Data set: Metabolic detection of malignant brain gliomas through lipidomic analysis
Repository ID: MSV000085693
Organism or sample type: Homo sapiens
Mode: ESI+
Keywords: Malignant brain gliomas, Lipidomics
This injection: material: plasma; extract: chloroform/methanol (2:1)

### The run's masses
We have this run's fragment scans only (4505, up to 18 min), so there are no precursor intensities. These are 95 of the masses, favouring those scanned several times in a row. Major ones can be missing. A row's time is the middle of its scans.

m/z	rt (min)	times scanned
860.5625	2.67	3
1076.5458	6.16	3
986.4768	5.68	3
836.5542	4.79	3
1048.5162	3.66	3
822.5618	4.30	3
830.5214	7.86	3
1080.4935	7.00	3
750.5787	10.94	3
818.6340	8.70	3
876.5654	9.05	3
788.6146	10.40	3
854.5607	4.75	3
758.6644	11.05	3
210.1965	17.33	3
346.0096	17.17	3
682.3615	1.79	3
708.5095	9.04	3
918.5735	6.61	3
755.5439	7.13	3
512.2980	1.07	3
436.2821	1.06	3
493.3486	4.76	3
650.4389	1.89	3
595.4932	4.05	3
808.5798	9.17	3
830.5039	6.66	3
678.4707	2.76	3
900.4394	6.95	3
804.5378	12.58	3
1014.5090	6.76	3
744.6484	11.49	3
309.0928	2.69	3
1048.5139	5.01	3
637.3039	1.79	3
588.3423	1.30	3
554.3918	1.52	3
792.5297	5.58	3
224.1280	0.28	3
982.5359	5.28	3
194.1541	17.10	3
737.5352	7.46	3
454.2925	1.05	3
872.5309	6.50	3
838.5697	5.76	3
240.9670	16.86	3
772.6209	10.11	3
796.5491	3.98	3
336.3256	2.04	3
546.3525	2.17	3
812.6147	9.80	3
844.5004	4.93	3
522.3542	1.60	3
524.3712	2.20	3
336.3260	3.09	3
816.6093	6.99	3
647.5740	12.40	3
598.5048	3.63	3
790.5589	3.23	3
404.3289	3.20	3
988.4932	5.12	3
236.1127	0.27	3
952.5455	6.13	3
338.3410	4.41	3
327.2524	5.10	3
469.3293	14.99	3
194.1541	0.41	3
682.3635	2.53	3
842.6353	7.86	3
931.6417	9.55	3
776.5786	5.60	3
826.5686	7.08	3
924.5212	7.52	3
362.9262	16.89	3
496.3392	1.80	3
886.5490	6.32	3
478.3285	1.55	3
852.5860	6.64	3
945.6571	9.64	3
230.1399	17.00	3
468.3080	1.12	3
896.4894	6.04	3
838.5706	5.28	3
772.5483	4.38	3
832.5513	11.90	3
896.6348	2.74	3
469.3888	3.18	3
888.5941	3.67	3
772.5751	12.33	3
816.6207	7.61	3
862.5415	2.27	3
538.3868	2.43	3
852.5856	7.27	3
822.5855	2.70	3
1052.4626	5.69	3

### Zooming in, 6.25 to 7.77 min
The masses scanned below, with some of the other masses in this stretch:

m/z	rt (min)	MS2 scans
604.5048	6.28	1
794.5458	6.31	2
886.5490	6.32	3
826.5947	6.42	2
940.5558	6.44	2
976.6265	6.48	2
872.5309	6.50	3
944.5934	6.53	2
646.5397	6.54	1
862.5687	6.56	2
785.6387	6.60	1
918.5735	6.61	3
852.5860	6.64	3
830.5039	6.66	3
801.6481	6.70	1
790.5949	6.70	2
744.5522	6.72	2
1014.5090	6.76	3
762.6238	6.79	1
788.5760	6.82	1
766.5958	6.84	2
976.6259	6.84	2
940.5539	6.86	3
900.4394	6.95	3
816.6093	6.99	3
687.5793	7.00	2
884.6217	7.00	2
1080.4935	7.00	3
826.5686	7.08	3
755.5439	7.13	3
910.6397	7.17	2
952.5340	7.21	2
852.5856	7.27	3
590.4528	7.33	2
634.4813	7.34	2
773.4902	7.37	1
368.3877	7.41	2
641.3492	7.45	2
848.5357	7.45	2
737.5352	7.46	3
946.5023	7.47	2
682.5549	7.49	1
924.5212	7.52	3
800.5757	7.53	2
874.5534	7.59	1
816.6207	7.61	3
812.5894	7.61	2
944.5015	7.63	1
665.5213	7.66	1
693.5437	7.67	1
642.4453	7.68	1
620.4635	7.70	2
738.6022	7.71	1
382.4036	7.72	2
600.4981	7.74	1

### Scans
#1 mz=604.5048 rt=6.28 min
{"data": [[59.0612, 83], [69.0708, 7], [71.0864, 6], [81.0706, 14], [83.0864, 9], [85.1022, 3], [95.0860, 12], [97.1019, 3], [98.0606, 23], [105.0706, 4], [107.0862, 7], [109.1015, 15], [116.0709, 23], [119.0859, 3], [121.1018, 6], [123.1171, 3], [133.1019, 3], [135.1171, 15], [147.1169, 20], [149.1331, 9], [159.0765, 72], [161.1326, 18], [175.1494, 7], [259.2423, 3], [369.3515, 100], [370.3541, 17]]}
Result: Low-mass fragments fit 161.1326 C12H17+, 159.0765 C6H11N2O3+, 149.1331 C11H17+, 147.1169 C11H15+, 135.1171 C10H15+, 121.1018 C9H13+, 116.0709 C5H10NO2+, 109.1015 C8H13+, 107.0862 C8H11+, 98.0606 C5H8NO+, 95.0860 C7H11+, 83.0864 C6H11+, 81.0706 C6H9+, 71.0864 C5H11+, 69.0708 C5H9+, 59.0612 C2H7N2+. No formula scored well. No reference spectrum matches.

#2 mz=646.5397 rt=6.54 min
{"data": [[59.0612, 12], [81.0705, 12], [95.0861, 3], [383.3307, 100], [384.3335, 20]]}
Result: Low-mass fragments fit 81.0705 C6H9+, 59.0612 C2H7N2+. No formula scored well. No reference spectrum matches.

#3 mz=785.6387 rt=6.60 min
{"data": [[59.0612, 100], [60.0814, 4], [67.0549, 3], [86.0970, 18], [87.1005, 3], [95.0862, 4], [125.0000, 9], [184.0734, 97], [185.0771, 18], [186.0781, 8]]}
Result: Low-mass fragments fit 86.0970 C5H12N+, 59.0612 C2H7N2+. No formula scored well. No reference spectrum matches.

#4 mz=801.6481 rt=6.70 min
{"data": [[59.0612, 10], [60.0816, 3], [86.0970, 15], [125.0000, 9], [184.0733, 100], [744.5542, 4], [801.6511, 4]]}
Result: Tentative composition C45H90N2O7P+. Another ion of the same compound would help confirm this.
Peak assignments:
- 59.0612 = C2H7N2+
- 86.0970 = C5H12N+
- 125.0000 = C2H6O4P+
- 801.6511 = precursor

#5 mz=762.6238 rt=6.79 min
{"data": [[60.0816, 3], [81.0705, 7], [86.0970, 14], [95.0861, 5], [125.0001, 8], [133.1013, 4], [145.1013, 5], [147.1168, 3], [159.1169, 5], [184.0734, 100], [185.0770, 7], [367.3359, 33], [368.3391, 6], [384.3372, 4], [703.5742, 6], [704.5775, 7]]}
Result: Low-mass fragments fit 86.0970 C5H12N+, 81.0705 C6H9+. No formula scored well. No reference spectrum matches.

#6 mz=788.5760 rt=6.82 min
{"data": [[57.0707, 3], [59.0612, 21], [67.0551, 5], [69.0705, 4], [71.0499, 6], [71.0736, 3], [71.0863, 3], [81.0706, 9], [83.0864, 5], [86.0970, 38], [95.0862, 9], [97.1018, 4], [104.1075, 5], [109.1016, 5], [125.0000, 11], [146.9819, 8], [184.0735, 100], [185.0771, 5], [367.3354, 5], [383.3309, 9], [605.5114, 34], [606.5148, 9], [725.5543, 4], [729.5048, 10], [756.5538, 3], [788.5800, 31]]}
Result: Precursor loses C3H9N to 729.5048. Low-mass fragments fit 109.1016 C8H13+, 95.0862 C7H11+, 86.0970 C5H12N+, 81.0706 C6H9+, 71.0499 C4H7O+, 59.0612 C2H7N2+. No formula scored well. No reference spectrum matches.

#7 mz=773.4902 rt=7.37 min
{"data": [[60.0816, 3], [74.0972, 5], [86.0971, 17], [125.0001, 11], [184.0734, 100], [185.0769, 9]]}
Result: Low-mass fragments fit 86.0971 C5H12N+, 74.0972 C4H12N+. No formula scored well. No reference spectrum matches.

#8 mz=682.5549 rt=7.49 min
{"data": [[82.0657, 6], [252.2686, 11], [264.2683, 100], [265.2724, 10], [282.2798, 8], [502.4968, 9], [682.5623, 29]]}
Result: Low-mass fragments fit 82.0657 C5H8N+. Formula candidates: C47H72NO2+ 0.34. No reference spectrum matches.

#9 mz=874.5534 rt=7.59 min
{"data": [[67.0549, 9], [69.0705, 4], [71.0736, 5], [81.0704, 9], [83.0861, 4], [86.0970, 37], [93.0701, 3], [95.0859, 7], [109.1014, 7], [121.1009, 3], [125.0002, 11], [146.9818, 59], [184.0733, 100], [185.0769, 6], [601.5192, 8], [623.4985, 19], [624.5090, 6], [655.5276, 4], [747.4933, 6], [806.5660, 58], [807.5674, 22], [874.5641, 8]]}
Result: Low-mass fragments fit 109.1014 C8H13+, 95.0859 C7H11+, 86.0970 C5H12N+, 81.0704 C6H9+, 67.0549 C5H7+. No formula scored well. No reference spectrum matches.

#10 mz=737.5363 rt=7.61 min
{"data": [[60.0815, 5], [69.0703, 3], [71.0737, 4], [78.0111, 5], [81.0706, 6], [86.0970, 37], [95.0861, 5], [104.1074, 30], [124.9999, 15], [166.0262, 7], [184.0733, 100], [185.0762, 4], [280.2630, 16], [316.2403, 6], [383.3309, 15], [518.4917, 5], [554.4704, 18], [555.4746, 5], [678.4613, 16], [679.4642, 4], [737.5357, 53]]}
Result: Low-mass fragments fit 104.1074 C5H14NO+, 95.0861 C7H11+, 86.0970 C5H12N+, 81.0706 C6H9+. Commonly read as 104.1074 (choline), though other structures fit. No formula scored well. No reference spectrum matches.

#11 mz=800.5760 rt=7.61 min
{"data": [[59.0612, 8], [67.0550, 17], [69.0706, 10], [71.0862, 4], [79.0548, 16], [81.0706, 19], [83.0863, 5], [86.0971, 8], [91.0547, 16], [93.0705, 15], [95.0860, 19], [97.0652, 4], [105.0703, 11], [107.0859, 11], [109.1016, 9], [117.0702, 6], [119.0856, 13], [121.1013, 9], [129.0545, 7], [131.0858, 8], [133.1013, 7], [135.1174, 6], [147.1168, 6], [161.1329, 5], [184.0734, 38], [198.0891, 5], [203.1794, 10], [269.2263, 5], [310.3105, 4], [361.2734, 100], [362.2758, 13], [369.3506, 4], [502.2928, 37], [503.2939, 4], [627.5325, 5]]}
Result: Tentative composition C44H83NO9P+.
Peak assignments:
- 67.0550 = C5H7+
- 69.0706 = C5H9+
- 79.0548 = C6H7+
- 81.0706 = C6H9+
- 83.0863 = C6H11+
- 86.0971 = C5H12N+
- 91.0547 = C7H7+
- 93.0705 = C7H9+
- 95.0860 = C7H11+
- 105.0703 = C8H9+
- 107.0859 = C8H11+
- 109.1016 = C8H13+
- 117.0702 = C9H9+
- 119.0856 = C9H11+
- 121.1013 = C9H13+
- 129.0545 = C6H9O3+
- 131.0858 = C10H11+
- 133.1013 = C10H13+
- 135.1174 = C10H15+
- 147.1168 = C11H15+
- 161.1329 = C12H17+
- 198.0891 = C6H17NO4P+
- 203.1794 = C15H23+
- 269.2263 = C20H29+
- 310.3105 = C20H40NO+
- 361.2734 = C23H37O3+
- 502.2928 = C25H45NO7P+

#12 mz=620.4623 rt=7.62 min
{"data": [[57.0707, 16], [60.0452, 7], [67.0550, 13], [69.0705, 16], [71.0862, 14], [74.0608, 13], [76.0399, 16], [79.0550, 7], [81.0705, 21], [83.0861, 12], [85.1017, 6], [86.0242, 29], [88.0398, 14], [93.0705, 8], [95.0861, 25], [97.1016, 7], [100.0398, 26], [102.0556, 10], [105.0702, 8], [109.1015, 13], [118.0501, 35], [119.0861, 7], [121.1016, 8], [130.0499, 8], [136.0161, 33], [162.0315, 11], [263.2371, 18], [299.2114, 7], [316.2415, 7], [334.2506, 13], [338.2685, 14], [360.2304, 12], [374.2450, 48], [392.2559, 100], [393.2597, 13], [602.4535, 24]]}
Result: Precursor loses H2O to 602.4535. Formula candidates: C35H62N3O6+ 0.60. The first would be C35H61N3O6 as [M+H]+. Assuming C35H62N3O6+: peaks explained: 602.4535 C35H60N3O5+, 392.2559 C21H34N3O4+, 374.2450 C21H32N3O3+, 360.2304 C20H30N3O3+, 338.2685 C20H36NO3+, 334.2506 C19H32N3O2+, 299.2114 C19H27N2O+, 263.2371 C18H31O+, 130.0499 C5H8NO3+, 121.1016 C9H13+, 119.0861 C9H11+, 118.0501 C4H8NO3+, 109.1015 C8H13+, 105.0702 C8H9+, 102.0556 C4H8NO2+, 100.0398 C4H6NO2+, 97.1016 C7H13+, 95.0861 C7H11+, 93.0705 C7H9+, 88.0398 C3H6NO2+, 86.0242 C3H4NO2+, 85.1017 C6H13+, 83.0861 C6H11+, 81.0705 C6H9+, 79.0550 C6H7+, 76.0399 C2H6NO2+, 74.0608 C3H8NO+, 71.0862 C5H11+, 69.0705 C5H9+, 67.0550 C5H7+, 60.0452 C2H6NO+, 57.0707 C4H9+. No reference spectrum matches.

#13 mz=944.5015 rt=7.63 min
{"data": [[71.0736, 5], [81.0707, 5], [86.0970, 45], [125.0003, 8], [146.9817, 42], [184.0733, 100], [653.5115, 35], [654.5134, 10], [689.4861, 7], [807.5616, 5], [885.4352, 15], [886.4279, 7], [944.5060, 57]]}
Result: Precursor loses C3H9N to 885.4352. Low-mass fragments fit 86.0970 C5H12N+, 81.0707 C6H9+. No formula scored well. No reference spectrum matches.

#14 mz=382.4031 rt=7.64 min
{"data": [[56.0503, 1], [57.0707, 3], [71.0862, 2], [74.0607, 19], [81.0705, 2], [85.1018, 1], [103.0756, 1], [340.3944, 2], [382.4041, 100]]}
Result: Tentatively N-docosyl-N-methylacetamide, CCCCCCCCCCCCCCCCCCCCCCN(C)C(C)=O or a related isomer (C25H51NO, [M+H]+). Likely class: Carboxylic acids and derivatives.
Peak assignments:
- 56.0503 = C3H6N+
- 57.0707 = C4H9+
- 71.0862 = C5H11+
- 74.0607 = C3H8NO+
- 81.0705 = C6H9+
- 85.1018 = C6H13+
- 340.3944 = C23H50N+ (loss of C2H2O)
- 382.4041 = precursor

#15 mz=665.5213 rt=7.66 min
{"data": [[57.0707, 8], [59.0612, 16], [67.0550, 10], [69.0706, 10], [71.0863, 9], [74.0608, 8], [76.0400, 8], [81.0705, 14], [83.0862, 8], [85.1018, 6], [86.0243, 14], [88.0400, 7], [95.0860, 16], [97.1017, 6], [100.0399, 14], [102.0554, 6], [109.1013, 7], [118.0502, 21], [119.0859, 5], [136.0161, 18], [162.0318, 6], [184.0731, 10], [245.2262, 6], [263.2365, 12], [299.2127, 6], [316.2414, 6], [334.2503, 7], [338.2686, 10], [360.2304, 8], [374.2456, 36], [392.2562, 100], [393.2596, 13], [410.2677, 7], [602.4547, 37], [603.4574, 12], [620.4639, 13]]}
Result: Precursor loses C2H7N to 620.4639. Low-mass fragments fit 119.0859 C9H11+, 118.0502 C4H8NO3+, 109.1013 C8H13+, 102.0554 C4H8NO2+, 100.0399 C4H6NO2+, 97.1017 C7H13+, 95.0860 C7H11+, 88.0400 C3H6NO2+, 86.0243 C3H4NO2+, 85.1018 C6H13+, 83.0862 C6H11+, 81.0705 C6H9+, 76.0400 C2H6NO2+, 74.0608 C3H8NO+, 71.0863 C5H11+, 69.0706 C5H9+, 67.0550 C5H7+, 59.0612 C2H7N2+, 57.0707 C4H9+. No formula scored well. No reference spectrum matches.

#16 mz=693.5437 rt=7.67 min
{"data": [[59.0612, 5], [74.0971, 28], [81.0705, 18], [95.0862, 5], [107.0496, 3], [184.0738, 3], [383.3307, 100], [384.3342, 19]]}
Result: Low-mass fragments fit 81.0705 C6H9+, 74.0971 C4H12N+. No formula scored well. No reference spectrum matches.

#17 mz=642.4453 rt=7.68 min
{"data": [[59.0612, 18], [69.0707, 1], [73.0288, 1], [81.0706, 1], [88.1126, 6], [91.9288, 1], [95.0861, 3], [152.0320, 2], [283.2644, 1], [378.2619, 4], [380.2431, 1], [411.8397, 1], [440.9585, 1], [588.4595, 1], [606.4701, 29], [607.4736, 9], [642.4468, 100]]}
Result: Precursor loses HCl to 606.4701. Low-mass fragments fit 95.0861 C7H11+, 88.1126 C5H14N+, 59.0612 C2H7N2+. No formula scored well. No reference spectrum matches.

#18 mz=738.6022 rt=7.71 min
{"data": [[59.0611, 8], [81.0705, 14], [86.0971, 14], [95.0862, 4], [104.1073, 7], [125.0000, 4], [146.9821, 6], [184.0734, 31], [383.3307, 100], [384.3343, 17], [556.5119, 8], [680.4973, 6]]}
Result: Low-mass fragments fit 104.1073 C5H14NO+, 86.0971 C5H12N+, 81.0705 C6H9+, 59.0611 C2H7N2+. No formula scored well. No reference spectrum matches.

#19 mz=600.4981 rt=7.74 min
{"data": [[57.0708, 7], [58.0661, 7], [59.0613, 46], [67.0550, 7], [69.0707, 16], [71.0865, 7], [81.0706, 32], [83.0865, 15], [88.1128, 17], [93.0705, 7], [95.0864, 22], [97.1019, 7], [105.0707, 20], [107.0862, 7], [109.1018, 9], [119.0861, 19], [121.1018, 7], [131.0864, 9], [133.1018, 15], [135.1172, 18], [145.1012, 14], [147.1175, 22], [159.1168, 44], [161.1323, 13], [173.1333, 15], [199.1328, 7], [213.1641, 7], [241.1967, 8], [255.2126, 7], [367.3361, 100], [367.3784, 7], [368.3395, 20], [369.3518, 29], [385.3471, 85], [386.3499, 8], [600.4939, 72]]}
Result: Low-mass fragments fit 173.1333 C13H17+, 161.1323 C12H17+, 159.1168 C12H15+, 147.1175 C11H15+, 145.1012 C11H13+, 135.1172 C10H15+, 133.1018 C10H13+, 131.0864 C10H11+, 121.1018 C9H13+, 119.0861 C9H11+, 109.1018 C8H13+, 107.0862 C8H11+, 105.0707 C8H9+, 97.1019 C7H13+, 95.0864 C7H11+, 93.0705 C7H9+, 88.1128 C5H14N+, 83.0865 C6H11+, 81.0706 C6H9+, 71.0865 C5H11+, 69.0707 C5H9+, 67.0550 C5H7+, 59.0613 C2H7N2+, 58.0661 C3H8N+, 57.0708 C4H9+. No formula scored well. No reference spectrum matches.

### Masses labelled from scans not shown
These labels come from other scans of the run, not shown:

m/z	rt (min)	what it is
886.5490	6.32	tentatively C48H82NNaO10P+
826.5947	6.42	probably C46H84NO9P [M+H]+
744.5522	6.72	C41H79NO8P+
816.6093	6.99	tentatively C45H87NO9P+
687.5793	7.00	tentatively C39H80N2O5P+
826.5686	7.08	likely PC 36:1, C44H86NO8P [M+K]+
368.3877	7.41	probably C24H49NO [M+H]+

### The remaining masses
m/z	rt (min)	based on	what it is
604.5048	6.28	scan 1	unknown
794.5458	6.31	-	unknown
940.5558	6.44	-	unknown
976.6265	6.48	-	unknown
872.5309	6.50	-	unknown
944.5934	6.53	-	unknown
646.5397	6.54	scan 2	unknown
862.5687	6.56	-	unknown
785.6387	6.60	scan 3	unknown
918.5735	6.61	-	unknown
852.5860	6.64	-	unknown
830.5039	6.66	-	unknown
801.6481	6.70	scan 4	tentatively C45H90N2O7P+
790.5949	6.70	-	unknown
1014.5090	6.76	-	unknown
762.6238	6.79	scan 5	unknown
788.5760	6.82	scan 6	unknown
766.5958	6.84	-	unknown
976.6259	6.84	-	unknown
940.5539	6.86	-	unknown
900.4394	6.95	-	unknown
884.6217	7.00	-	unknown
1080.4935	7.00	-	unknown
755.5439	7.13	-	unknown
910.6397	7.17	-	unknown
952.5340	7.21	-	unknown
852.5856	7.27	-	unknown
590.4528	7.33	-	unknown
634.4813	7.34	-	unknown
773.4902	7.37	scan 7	unknown
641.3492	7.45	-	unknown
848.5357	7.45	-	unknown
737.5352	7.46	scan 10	unknown
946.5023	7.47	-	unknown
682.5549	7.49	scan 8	unknown
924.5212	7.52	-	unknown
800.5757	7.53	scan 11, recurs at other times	tentatively C44H83NO9P+ (perhaps background, or a peak's tail)
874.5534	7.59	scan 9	unknown
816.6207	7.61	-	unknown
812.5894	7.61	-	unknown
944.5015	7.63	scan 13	unknown
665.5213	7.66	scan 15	unknown
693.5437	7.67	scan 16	unknown
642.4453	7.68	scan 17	unknown
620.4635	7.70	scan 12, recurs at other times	unknown (perhaps background, or a peak's tail)
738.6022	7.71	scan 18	unknown
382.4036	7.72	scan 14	tentatively N-docosyl-N-methylacetamide or an isomer, C25H51NO [M+H]+
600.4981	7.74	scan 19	unknown